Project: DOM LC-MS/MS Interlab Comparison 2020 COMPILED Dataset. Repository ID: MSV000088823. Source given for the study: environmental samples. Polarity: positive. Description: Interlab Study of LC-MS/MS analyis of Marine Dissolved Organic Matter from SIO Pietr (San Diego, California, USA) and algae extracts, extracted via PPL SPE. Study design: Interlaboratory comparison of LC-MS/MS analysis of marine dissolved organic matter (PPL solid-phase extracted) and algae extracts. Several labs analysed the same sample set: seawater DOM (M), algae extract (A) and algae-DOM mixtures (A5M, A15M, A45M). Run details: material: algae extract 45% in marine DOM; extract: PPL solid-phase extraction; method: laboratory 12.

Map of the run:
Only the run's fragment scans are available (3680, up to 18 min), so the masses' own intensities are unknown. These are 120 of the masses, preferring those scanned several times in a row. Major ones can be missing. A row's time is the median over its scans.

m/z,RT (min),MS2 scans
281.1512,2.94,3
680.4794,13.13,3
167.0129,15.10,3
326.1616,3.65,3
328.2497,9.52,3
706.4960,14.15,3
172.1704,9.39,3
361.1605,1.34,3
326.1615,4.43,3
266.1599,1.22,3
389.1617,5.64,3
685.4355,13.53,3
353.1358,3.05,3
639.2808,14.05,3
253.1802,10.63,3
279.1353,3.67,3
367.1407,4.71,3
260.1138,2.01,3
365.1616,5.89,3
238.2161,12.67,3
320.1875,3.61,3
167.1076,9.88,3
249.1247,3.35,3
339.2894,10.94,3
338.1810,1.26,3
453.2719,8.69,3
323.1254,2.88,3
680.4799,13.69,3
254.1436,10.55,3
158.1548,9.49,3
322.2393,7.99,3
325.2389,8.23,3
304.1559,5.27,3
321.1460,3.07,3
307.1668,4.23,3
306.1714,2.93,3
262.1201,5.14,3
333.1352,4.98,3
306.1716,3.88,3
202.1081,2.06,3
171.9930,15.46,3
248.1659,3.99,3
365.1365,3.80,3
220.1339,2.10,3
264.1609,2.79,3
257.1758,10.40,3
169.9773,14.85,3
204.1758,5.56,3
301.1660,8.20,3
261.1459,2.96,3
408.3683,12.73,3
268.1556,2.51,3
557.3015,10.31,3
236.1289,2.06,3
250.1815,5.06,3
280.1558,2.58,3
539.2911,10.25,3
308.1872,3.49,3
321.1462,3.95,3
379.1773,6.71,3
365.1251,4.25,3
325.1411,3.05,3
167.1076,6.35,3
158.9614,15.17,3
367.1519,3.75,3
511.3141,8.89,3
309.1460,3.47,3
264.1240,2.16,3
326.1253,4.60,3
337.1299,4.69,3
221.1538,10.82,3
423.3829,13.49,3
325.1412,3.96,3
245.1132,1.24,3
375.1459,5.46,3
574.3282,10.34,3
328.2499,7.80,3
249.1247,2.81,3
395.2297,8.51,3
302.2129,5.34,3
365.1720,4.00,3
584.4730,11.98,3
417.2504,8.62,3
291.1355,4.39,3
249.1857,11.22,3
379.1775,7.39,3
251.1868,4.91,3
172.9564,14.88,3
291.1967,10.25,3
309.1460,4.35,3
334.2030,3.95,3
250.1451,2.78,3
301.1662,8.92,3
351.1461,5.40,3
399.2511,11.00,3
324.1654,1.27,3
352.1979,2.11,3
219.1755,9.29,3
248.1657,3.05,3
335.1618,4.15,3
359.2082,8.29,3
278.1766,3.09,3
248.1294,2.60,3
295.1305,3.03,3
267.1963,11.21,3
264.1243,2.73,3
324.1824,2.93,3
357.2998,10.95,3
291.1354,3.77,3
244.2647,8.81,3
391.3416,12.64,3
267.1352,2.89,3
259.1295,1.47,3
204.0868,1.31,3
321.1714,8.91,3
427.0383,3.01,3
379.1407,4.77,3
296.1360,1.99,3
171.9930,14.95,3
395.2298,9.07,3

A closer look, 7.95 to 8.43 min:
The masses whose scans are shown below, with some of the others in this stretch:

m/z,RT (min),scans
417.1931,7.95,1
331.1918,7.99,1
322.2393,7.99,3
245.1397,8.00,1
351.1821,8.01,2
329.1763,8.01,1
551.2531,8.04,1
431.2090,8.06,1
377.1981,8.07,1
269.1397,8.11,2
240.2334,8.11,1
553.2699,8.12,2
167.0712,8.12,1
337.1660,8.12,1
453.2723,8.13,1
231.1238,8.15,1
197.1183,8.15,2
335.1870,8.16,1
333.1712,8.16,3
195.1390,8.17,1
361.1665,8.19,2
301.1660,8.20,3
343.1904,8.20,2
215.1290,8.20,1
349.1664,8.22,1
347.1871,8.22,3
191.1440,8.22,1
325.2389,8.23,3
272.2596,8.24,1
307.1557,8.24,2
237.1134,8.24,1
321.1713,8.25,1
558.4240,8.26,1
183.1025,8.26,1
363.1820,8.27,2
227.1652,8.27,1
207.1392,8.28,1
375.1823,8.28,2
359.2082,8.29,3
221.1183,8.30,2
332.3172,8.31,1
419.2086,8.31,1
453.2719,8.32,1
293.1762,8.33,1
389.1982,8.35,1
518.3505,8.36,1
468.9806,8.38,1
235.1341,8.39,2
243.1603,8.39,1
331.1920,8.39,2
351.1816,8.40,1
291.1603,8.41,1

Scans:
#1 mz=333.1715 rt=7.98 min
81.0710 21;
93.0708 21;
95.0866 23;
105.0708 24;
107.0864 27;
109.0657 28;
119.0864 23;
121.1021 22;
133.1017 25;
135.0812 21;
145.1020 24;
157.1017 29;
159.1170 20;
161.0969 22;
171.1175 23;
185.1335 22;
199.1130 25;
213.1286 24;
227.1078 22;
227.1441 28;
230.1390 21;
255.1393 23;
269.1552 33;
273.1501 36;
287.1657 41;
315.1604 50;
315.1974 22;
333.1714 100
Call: Ion formula C19H25O5+; adduct and structure open. Estimated probability 1.00.
Assigned peaks: 81.0710 C6H9+; 93.0708 C7H9+; 95.0866 C7H11+; 105.0708 C8H9+; 107.0864 C8H11+; 109.0657 C7H9O+; 119.0864 C9H11+; 145.1020 C11H13+; 157.1017 C12H13+; 159.1170 C12H15+; 161.0969 C11H13O+; 171.1175 C13H15+; 185.1335 C14H17+; 199.1130 C14H15O+; 213.1286 C15H17O+; 227.1078 C15H15O2+; 227.1441 C16H19O+; 255.1393 C17H19O2+; 269.1552 C18H21O2+; 273.1501 C17H21O3+; 287.1657 C18H23O3+; 315.1604 C19H23O4+; 333.1714 C19H25O5+ (precursor)

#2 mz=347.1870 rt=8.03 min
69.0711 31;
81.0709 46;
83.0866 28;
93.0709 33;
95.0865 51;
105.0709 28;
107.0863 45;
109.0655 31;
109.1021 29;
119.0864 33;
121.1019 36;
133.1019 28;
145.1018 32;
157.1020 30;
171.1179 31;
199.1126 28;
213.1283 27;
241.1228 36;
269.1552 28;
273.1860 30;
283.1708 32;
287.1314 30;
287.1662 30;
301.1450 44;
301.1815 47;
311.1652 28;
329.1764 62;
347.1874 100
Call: Ion formula C20H27O5+; adduct and structure open. Estimated probability 0.99.
Assigned peaks: 69.0711 C5H9+; 81.0709 C6H9+; 83.0866 C6H11+; 93.0709 C7H9+; 95.0865 C7H11+; 105.0709 C8H9+; 107.0863 C8H11+; 109.0655 C7H9O+; 109.1021 C8H13+; 119.0864 C9H11+; 145.1018 C11H13+; 157.1020 C12H13+; 171.1179 C13H15+; 199.1126 C14H15O+; 213.1283 C15H17O+; 241.1228 C16H17O2+; 269.1552 C18H21O2+; 273.1860 C18H25O2+; 283.1708 C19H23O2+; 287.1662 C18H23O3+; 301.1450 C18H21O4+; 301.1815 C19H25O3+; 311.1652 C20H23O3+; 329.1764 C20H25O4+; 347.1874 C20H27O5+ (precursor)

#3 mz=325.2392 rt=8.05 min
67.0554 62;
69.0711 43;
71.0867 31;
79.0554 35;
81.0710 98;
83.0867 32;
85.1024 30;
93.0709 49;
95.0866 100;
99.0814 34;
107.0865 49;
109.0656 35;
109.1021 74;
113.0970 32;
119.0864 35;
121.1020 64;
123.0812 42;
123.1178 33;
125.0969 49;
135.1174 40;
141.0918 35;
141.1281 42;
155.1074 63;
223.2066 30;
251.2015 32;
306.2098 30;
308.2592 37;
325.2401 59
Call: Ion formula C19H33O4+; adduct and structure open. Estimated probability 0.99.
Assigned peaks: 67.0554 C5H7+; 69.0711 C5H9+; 71.0867 C5H11+; 79.0554 C6H7+; 81.0710 C6H9+; 83.0867 C6H11+; 85.1024 C6H13+; 93.0709 C7H9+; 95.0866 C7H11+; 99.0814 C6H11O+; 107.0865 C8H11+; 109.0656 C7H9O+; 109.1021 C8H13+; 113.0970 C7H13O+; 119.0864 C9H11+; 123.1178 C9H15+; 125.0969 C8H13O+; 135.1174 C10H15+; 141.0918 C8H13O2+; 141.1281 C9H17O+; 155.1074 C9H15O2+; 223.2066 C15H27O+; 251.2015 C16H27O2+; 325.2401 C19H33O4+ (precursor)

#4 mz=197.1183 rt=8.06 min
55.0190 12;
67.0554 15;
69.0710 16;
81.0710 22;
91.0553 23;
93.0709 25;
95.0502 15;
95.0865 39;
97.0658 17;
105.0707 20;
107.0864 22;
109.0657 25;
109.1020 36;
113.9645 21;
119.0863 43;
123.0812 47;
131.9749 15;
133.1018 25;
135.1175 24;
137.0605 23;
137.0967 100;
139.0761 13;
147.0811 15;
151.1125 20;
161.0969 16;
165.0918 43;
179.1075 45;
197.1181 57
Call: Ion formula C11H17O3+; adduct and structure open. Estimated probability 1.00.
Assigned peaks: 55.0190 C3H3O+; 67.0554 C5H7+; 69.0710 C5H9+; 81.0710 C6H9+; 91.0553 C7H7+; 93.0709 C7H9+; 95.0502 C6H7O+; 95.0865 C7H11+; 97.0658 C6H9O+; 105.0707 C8H9+; 107.0864 C8H11+; 109.0657 C7H9O+; 109.1020 C8H13+; 119.0863 C9H11+; 135.1175 C10H15+; 137.0605 C8H9O2+; 137.0967 C9H13O+; 139.0761 C8H11O2+; 147.0811 C10H11O+; 151.1125 C10H15O+; 161.0969 C11H13O+; 165.0918 C10H13O2+; 179.1075 C11H15O2+; 197.1181 C11H17O3+ (precursor)

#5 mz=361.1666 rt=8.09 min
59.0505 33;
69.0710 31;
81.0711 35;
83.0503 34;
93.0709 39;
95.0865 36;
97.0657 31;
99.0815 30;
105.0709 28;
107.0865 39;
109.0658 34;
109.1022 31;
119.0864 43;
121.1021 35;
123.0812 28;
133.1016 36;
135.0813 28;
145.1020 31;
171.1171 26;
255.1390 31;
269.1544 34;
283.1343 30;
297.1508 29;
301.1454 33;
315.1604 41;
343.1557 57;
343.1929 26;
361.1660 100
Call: Ion formula C20H25O6+; adduct and structure open. Estimated probability 0.99.
Assigned peaks: 59.0505 C3H7O+; 69.0710 C5H9+; 81.0711 C6H9+; 83.0503 C5H7O+; 93.0709 C7H9+; 95.0865 C7H11+; 97.0657 C6H9O+; 99.0815 C6H11O+; 105.0709 C8H9+; 107.0865 C8H11+; 109.0658 C7H9O+; 109.1022 C8H13+; 119.0864 C9H11+; 145.1020 C11H13+; 171.1171 C13H15+; 255.1390 C17H19O2+; 269.1544 C18H21O2+; 283.1343 C18H19O3+; 297.1508 C19H21O3+; 301.1454 C18H21O4+; 315.1604 C19H23O4+; 343.1557 C20H23O5+; 361.1660 C20H25O6+ (precursor)

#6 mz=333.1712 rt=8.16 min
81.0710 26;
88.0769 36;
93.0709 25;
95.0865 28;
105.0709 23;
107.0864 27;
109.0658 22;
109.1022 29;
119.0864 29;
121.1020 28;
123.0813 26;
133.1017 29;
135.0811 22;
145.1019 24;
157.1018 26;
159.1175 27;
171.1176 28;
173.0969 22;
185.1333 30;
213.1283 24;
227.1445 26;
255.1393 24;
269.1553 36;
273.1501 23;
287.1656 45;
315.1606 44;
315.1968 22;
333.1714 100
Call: Ion formula C19H25O5+; adduct and structure open. Estimated probability 1.00.
Assigned peaks: 81.0710 C6H9+; 93.0709 C7H9+; 95.0865 C7H11+; 105.0709 C8H9+; 107.0864 C8H11+; 109.0658 C7H9O+; 109.1022 C8H13+; 119.0864 C9H11+; 145.1019 C11H13+; 157.1018 C12H13+; 159.1175 C12H15+; 171.1176 C13H15+; 173.0969 C12H13O+; 185.1333 C14H17+; 213.1283 C15H17O+; 227.1445 C16H19O+; 255.1393 C17H19O2+; 269.1553 C18H21O2+; 273.1501 C17H21O3+; 287.1656 C18H23O3+; 315.1606 C19H23O4+; 333.1714 C19H25O5+ (precursor)

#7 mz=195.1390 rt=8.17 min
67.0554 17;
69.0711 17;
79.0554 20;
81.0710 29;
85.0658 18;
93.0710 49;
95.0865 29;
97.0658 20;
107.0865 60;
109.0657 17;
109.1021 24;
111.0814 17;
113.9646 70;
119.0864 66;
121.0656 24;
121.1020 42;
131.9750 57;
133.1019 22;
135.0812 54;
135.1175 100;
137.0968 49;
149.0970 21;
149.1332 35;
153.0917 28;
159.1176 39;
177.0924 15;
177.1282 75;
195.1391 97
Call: Likely formula C12H18O2 ([M+H]+, ion C12H19O2+). Estimated probability 0.91.
Assigned peaks: 67.0554 C5H7+; 69.0711 C5H9+; 79.0554 C6H7+; 81.0710 C6H9+; 85.0658 C5H9O+; 93.0710 C7H9+; 95.0865 C7H11+; 97.0658 C6H9O+; 107.0865 C8H11+; 109.0657 C7H9O+; 109.1021 C8H13+; 111.0814 C7H11O+; 119.0864 C9H11+; 121.0656 C8H9O+; 135.1175 C10H15+; 137.0968 C9H13O+; 149.0970 C10H13O+; 149.1332 C11H17+; 153.0917 C9H13O2+; 159.1176 C12H15+; 177.1282 C12H17O+; 195.1391 C12H19O2+ (precursor)

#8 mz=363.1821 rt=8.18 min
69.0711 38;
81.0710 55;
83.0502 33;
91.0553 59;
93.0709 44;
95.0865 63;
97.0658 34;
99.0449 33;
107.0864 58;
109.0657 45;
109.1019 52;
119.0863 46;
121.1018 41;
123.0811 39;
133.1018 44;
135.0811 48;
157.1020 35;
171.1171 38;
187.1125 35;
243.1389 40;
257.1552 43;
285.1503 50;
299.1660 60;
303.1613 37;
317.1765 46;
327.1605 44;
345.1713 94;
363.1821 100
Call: Likely formula C20H26O6 ([M+H]+, ion C20H27O6+). Estimated probability 0.91.
Assigned peaks: 69.0711 C5H9+; 81.0710 C6H9+; 83.0502 C5H7O+; 91.0553 C7H7+; 93.0709 C7H9+; 95.0865 C7H11+; 97.0658 C6H9O+; 99.0449 C5H7O2+; 107.0864 C8H11+; 109.0657 C7H9O+; 109.1019 C8H13+; 119.0863 C9H11+; 157.1020 C12H13+; 171.1171 C13H15+; 187.1125 C13H15O+; 243.1389 C16H19O2+; 257.1552 C17H21O2+; 285.1503 C18H21O3+; 299.1660 C19H23O3+; 303.1613 C18H23O4+; 317.1765 C19H25O4+; 327.1605 C20H23O4+; 345.1713 C20H25O5+; 363.1821 C20H27O6+ (precursor)

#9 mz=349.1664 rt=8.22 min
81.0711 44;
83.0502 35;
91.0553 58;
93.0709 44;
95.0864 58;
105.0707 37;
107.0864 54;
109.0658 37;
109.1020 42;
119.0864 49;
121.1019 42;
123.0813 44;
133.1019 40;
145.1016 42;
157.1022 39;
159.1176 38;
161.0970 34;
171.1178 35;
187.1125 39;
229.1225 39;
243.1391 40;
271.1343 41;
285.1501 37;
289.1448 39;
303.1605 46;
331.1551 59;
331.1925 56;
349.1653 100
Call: Likely formula C19H24O6 ([M+H]+, ion C19H25O6+). Estimated probability 0.71.
Chance of each structure for C19H24O6 [M+H]+: 0.06 Eurycomalactone, CC1=CC(=O)C(O)C2(C)C1CC(=O)C1(C)C3C(=O)OC(C3C)C(O)C12; 0.03 C=C(C)C1CC2OC(=O)C34OC5OCCC51C23C(O)C1OCC(C)C14; 0.03 CC(C)C1OC(=O)C=C2C3(C)CCC(O)C4(C)C(=O)OC(C34)C3OC213; 0.88 not listed
Assigned peaks: 81.0711 C6H9+; 83.0502 C5H7O+; 91.0553 C7H7+; 93.0709 C7H9+; 95.0864 C7H11+; 105.0707 C8H9+; 107.0864 C8H11+; 109.0658 C7H9O+; 109.1020 C8H13+; 119.0864 C9H11+; 145.1016 C11H13+; 157.1022 C12H13+; 159.1176 C12H15+; 161.0970 C11H13O+; 171.1178 C13H15+; 187.1125 C13H15O+; 229.1225 C15H17O2+; 243.1391 C16H19O2+; 271.1343 C17H19O3+; 285.1501 C18H21O3+; 289.1448 C17H21O4+; 303.1605 C18H23O4+; 331.1551 C19H23O5+; 349.1653 C19H25O6+ (precursor)

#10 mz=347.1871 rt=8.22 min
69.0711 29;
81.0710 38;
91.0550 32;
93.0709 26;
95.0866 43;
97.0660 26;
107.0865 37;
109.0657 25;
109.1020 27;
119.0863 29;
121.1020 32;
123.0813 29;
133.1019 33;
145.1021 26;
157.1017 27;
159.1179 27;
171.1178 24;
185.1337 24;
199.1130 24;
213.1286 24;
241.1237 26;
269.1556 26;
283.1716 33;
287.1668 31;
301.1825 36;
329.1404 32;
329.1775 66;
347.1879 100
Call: Ion formula C20H27O5+; adduct and structure open. Estimated probability 1.00.
Assigned peaks: 69.0711 C5H9+; 81.0710 C6H9+; 91.0550 C7H7+; 93.0709 C7H9+; 95.0866 C7H11+; 97.0660 C6H9O+; 107.0865 C8H11+; 109.0657 C7H9O+; 109.1020 C8H13+; 119.0863 C9H11+; 145.1021 C11H13+; 157.1017 C12H13+; 159.1179 C12H15+; 171.1178 C13H15+; 185.1337 C14H17+; 199.1130 C14H15O+; 213.1286 C15H17O+; 241.1237 C16H17O2+; 269.1556 C18H21O2+; 283.1716 C19H23O2+; 287.1668 C18H23O3+; 301.1825 C19H25O3+; 329.1775 C20H25O4+; 347.1879 C20H27O5+ (precursor)

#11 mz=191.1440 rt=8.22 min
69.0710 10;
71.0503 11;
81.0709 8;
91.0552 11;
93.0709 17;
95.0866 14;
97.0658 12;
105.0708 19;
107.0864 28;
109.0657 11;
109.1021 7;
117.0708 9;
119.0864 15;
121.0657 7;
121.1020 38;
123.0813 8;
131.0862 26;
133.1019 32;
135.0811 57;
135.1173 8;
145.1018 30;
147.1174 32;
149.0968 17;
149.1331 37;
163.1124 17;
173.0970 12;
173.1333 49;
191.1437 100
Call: Ion formula C13H19O+; adduct and structure open. Estimated probability 1.00.
Assigned peaks: 69.0710 C5H9+; 71.0503 C4H7O+; 81.0709 C6H9+; 91.0552 C7H7+; 93.0709 C7H9+; 95.0866 C7H11+; 97.0658 C6H9O+; 105.0708 C8H9+; 107.0864 C8H11+; 109.0657 C7H9O+; 109.1021 C8H13+; 117.0708 C9H9+; 119.0864 C9H11+; 121.0657 C8H9O+; 131.0862 C10H11+; 135.1173 C10H15+; 145.1018 C11H13+; 147.1174 C11H15+; 149.0968 C10H13O+; 149.1331 C11H17+; 163.1124 C11H15O+; 173.1333 C13H17+; 191.1437 C13H19O+ (precursor)

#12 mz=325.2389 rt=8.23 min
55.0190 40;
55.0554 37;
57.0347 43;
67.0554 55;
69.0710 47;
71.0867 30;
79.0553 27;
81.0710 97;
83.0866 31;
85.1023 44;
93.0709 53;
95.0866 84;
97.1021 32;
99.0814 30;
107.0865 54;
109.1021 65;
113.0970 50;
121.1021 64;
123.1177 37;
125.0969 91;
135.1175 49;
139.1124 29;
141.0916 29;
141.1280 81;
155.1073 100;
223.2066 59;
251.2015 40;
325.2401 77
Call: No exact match. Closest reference: MG 16:1 ([M+H-H2O]+ 311.2581), shifted by +13.9793 (+O -H2). Ion formula C19H33O4+. The scaffold is a hypothesis.
Assigned peaks: 55.0554 C4H7+; 57.0347 C3H5O+; 67.0554 C5H7+; 69.0710 C5H9+; 71.0867 C5H11+; 79.0553 C6H7+; 81.0710 C6H9+; 83.0866 C6H11+; 85.1023 C6H13+; 93.0709 C7H9+; 95.0866 C7H11+; 97.1021 C7H13+; 99.0814 C6H11O+; 107.0865 C8H11+; 109.1021 C8H13+; 113.0970 C7H13O+; 123.1177 C9H15+; 125.0969 C8H13O+; 135.1175 C10H15+; 139.1124 C9H15O+; 141.0916 C8H13O2+; 141.1280 C9H17O+; 155.1073 C9H15O2+; 251.2015 C16H27O2+; 325.2401 C19H33O4+ (precursor)

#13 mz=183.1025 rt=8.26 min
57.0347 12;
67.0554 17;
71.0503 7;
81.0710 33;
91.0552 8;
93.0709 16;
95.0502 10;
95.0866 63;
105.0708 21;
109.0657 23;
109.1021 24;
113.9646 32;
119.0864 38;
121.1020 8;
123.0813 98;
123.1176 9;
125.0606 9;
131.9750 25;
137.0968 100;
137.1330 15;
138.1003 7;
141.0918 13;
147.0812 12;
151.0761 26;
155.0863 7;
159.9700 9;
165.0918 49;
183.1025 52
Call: Ion formula C10H15O3+; adduct and structure open. Estimated probability 0.99.
Assigned peaks: 57.0347 C3H5O+; 67.0554 C5H7+; 71.0503 C4H7O+; 81.0710 C6H9+; 91.0552 C7H7+; 93.0709 C7H9+; 95.0502 C6H7O+; 95.0866 C7H11+; 105.0708 C8H9+; 109.0657 C7H9O+; 109.1021 C8H13+; 119.0864 C9H11+; 125.0606 C7H9O2+; 137.0968 C9H13O+; 141.0918 C8H13O2+; 147.0812 C10H11O+; 151.0761 C9H11O2+; 165.0918 C10H13O2+; 183.1025 C10H15O3+ (precursor)

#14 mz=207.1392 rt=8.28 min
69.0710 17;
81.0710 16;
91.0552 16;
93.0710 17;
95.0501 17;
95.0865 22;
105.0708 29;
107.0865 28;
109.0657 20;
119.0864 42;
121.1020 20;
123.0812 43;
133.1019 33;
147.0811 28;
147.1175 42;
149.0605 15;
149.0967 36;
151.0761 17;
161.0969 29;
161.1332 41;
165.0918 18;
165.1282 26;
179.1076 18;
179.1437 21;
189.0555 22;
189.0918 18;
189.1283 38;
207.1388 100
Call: Ion formula C13H19O2+; adduct and structure open. Estimated probability 1.00.
Assigned peaks: 69.0710 C5H9+; 81.0710 C6H9+; 91.0552 C7H7+; 93.0710 C7H9+; 95.0501 C6H7O+; 95.0865 C7H11+; 105.0708 C8H9+; 107.0865 C8H11+; 109.0657 C7H9O+; 119.0864 C9H11+; 147.0811 C10H11O+; 147.1175 C11H15+; 149.0605 C9H9O2+; 149.0967 C10H13O+; 151.0761 C9H11O2+; 161.0969 C11H13O+; 161.1332 C12H17+; 165.0918 C10H13O2+; 165.1282 C11H17O+; 179.1076 C11H15O2+; 179.1437 C12H19O+; 189.1283 C13H17O+; 207.1388 C13H19O2+ (precursor)

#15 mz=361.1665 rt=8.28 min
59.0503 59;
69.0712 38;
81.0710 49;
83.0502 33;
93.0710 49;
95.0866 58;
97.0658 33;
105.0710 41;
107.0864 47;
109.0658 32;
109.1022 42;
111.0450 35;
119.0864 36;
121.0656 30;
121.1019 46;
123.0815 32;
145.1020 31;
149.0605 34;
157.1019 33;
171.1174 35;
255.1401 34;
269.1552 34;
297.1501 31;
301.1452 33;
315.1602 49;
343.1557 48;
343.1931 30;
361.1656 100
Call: Likely formula C20H24O6 ([M+H]+, ion C20H25O6+). Estimated probability 0.89.
Assigned peaks: 59.0503 C3H7O+; 69.0712 C5H9+; 81.0710 C6H9+; 83.0502 C5H7O+; 93.0710 C7H9+; 95.0866 C7H11+; 97.0658 C6H9O+; 105.0710 C8H9+; 107.0864 C8H11+; 109.0658 C7H9O+; 109.1022 C8H13+; 111.0450 C6H7O2+; 119.0864 C9H11+; 121.0656 C8H9O+; 145.1020 C11H13+; 149.0605 C9H9O2+; 157.1019 C12H13+; 171.1174 C13H15+; 255.1401 C17H19O2+; 269.1552 C18H21O2+; 297.1501 C19H21O3+; 301.1452 C18H21O4+; 315.1602 C19H23O4+; 343.1557 C20H23O5+; 361.1656 C20H25O6+ (precursor)

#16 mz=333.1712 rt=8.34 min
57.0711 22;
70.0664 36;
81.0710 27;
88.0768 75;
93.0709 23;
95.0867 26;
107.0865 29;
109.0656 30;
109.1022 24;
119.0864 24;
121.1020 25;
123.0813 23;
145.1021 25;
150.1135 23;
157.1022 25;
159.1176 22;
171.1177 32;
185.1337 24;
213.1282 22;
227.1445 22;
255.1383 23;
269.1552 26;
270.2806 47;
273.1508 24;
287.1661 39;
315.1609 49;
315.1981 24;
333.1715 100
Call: Neutral losses: H2O to 315.1609, CH2O2 to 287.1661, CH2O2 + H2O to 269.1552, C6H10O5 to 171.1177. By mass alone: 171.1177 C13H15+, 159.1176 C12H15+, 157.1022 C12H13+, 150.1135 C6H16NO3+, 145.1021 C11H13+, 119.0864 C9H11+, 109.1022 C8H13+, 109.0656 C7H9O+, 107.0865 C8H11+, 95.0867 C7H11+, 93.0709 C7H9+, 88.0768 C4H10NO+, 81.0710 C6H9+, 70.0664 C4H8N+, 57.0711 C4H9+. Possible markers: 70.0664 (proline immonium).

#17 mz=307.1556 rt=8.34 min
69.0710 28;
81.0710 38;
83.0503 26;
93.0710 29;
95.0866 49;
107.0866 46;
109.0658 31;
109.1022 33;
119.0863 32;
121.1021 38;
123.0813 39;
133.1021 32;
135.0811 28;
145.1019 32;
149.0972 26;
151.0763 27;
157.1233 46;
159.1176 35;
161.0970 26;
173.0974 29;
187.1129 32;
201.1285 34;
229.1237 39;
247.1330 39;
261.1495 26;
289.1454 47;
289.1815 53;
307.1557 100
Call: Likely formula C17H22O5 ([M+H]+, ion C17H23O5+). Estimated probability 0.84.
Chance of each structure for C17H22O5 [M+H]+: 0.12 Tenulin, CC1CC2OC(=O)C3(C)C2C(OC3(C)O)C2(C)C(=O)C=CC12; 0.88 not listed
Assigned peaks: 69.0710 C5H9+; 81.0710 C6H9+; 83.0503 C5H7O+; 93.0710 C7H9+; 95.0866 C7H11+; 107.0866 C8H11+; 109.0658 C7H9O+; 109.1022 C8H13+; 119.0863 C9H11+; 145.1019 C11H13+; 149.0972 C10H13O+; 151.0763 C9H11O2+; 157.1233 C9H17O2+; 159.1176 C12H15+; 161.0970 C11H13O+; 173.0974 C12H13O+; 187.1129 C13H15O+; 201.1285 C14H17O+; 229.1237 C15H17O2+; 247.1330 C15H19O3+; 261.1495 C16H21O3+; 289.1454 C17H21O4+; 307.1557 C17H23O5+ (precursor)

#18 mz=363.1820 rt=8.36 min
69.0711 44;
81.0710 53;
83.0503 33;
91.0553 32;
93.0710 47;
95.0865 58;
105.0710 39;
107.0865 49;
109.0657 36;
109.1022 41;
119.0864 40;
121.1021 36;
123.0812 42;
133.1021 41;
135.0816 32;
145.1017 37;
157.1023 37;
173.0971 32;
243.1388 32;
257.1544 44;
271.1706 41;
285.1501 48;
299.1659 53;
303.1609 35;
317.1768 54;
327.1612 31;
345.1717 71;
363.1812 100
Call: Likely formula C20H26O6 ([M+H]+, ion C20H27O6+). Estimated probability 0.83.
Assigned peaks: 69.0711 C5H9+; 81.0710 C6H9+; 83.0503 C5H7O+; 91.0553 C7H7+; 93.0710 C7H9+; 95.0865 C7H11+; 105.0710 C8H9+; 107.0865 C8H11+; 109.0657 C7H9O+; 109.1022 C8H13+; 119.0864 C9H11+; 145.1017 C11H13+; 157.1023 C12H13+; 173.0971 C12H13O+; 243.1388 C16H19O2+; 257.1544 C17H21O2+; 271.1706 C18H23O2+; 285.1501 C18H21O3+; 299.1659 C19H23O3+; 303.1609 C18H23O4+; 317.1768 C19H25O4+; 327.1612 C20H23O4+; 345.1717 C20H25O5+; 363.1812 C20H27O6+ (precursor)

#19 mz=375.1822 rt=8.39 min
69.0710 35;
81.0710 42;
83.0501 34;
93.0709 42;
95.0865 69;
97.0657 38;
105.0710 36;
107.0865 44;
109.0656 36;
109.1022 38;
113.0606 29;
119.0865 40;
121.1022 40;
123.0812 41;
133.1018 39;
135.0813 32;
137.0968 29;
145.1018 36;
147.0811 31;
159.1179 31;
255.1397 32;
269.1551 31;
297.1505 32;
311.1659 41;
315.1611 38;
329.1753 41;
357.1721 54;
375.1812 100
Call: Ion formula C21H27O6+; adduct and structure open. Estimated probability 1.00.
Assigned peaks: 69.0710 C5H9+; 81.0710 C6H9+; 83.0501 C5H7O+; 93.0709 C7H9+; 95.0865 C7H11+; 97.0657 C6H9O+; 105.0710 C8H9+; 107.0865 C8H11+; 109.0656 C7H9O+; 109.1022 C8H13+; 113.0606 C6H9O2+; 119.0865 C9H11+; 137.0968 C9H13O+; 145.1018 C11H13+; 147.0811 C10H11O+; 159.1179 C12H15+; 255.1397 C17H19O2+; 269.1551 C18H21O2+; 297.1505 C19H21O3+; 311.1659 C20H23O3+; 315.1611 C19H23O4+; 329.1753 C20H25O4+; 357.1721 C21H25O5+; 375.1812 C21H27O6+ (precursor)

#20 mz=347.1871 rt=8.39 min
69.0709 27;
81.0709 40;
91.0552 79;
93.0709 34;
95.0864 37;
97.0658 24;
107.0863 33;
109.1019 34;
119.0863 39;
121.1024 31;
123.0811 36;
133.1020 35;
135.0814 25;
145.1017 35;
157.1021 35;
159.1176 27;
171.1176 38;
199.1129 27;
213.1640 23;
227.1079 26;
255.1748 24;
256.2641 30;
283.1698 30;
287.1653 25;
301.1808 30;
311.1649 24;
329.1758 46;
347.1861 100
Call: Ion formula C20H27O5+; adduct and structure open. Estimated probability 0.99.
Assigned peaks: 69.0709 C5H9+; 81.0709 C6H9+; 91.0552 C7H7+; 93.0709 C7H9+; 95.0864 C7H11+; 97.0658 C6H9O+; 107.0863 C8H11+; 109.1019 C8H13+; 119.0863 C9H11+; 145.1017 C11H13+; 157.1021 C12H13+; 159.1176 C12H15+; 171.1176 C13H15+; 199.1129 C14H15O+; 213.1640 C16H21+; 227.1079 C15H15O2+; 255.1748 C18H23O+; 283.1698 C19H23O2+; 287.1653 C18H23O3+; 301.1808 C19H25O3+; 311.1649 C20H23O3+; 329.1758 C20H25O4+; 347.1861 C20H27O5+ (precursor)

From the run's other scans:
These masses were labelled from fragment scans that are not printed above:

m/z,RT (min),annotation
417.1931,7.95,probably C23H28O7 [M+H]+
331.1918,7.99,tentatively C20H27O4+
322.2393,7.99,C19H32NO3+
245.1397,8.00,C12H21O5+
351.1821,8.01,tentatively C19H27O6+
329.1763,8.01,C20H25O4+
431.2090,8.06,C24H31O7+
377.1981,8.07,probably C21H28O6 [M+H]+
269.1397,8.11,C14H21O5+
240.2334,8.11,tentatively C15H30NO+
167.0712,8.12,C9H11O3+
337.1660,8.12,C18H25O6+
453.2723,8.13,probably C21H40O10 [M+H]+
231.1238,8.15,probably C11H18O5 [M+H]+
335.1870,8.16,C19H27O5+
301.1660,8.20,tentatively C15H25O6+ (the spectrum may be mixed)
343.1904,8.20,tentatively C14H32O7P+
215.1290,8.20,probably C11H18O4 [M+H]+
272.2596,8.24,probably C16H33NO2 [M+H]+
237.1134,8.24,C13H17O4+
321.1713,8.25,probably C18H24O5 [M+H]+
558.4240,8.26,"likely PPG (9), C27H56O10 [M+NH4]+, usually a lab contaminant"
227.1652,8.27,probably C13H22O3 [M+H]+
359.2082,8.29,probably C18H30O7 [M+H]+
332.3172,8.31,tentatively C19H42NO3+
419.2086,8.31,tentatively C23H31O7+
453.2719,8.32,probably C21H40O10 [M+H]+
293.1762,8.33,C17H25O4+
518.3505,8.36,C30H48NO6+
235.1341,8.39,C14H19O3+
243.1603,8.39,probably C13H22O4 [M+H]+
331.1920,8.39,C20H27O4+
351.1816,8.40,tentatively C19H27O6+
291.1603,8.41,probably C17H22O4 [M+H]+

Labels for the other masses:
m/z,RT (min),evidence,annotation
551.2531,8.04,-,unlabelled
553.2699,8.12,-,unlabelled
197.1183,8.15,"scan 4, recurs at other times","C11H17O3+ (perhaps background, or a peak's tail)"
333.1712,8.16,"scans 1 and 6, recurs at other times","C19H25O5+ (perhaps background, or a peak's tail)"
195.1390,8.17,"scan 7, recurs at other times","probably C12H18O2 [M+H]+ (perhaps background, or a peak's tail)"
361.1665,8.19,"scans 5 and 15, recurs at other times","probably C20H24O6 [M+H]+ (perhaps background, or a peak's tail)"
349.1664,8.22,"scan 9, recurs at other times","probably C19H24O6 [M+H]+ (perhaps background, or a peak's tail)"
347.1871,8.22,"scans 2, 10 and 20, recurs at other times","C20H27O5+ (perhaps background, or a peak's tail)"
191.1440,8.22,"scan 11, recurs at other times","C13H19O+ (perhaps background, or a peak's tail)"
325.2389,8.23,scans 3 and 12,C19H33O4+
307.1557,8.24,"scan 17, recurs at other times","probably C17H22O5 [M+H]+ (perhaps background, or a peak's tail)"
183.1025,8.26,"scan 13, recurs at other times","C10H15O3+ (perhaps background, or a peak's tail)"
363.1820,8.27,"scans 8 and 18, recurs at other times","probably C20H26O6 [M+H]+ (perhaps background, or a peak's tail)"
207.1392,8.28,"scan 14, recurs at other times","C13H19O2+ (perhaps background, or a peak's tail)"
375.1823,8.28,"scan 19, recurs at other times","C21H27O6+ (perhaps background, or a peak's tail)"
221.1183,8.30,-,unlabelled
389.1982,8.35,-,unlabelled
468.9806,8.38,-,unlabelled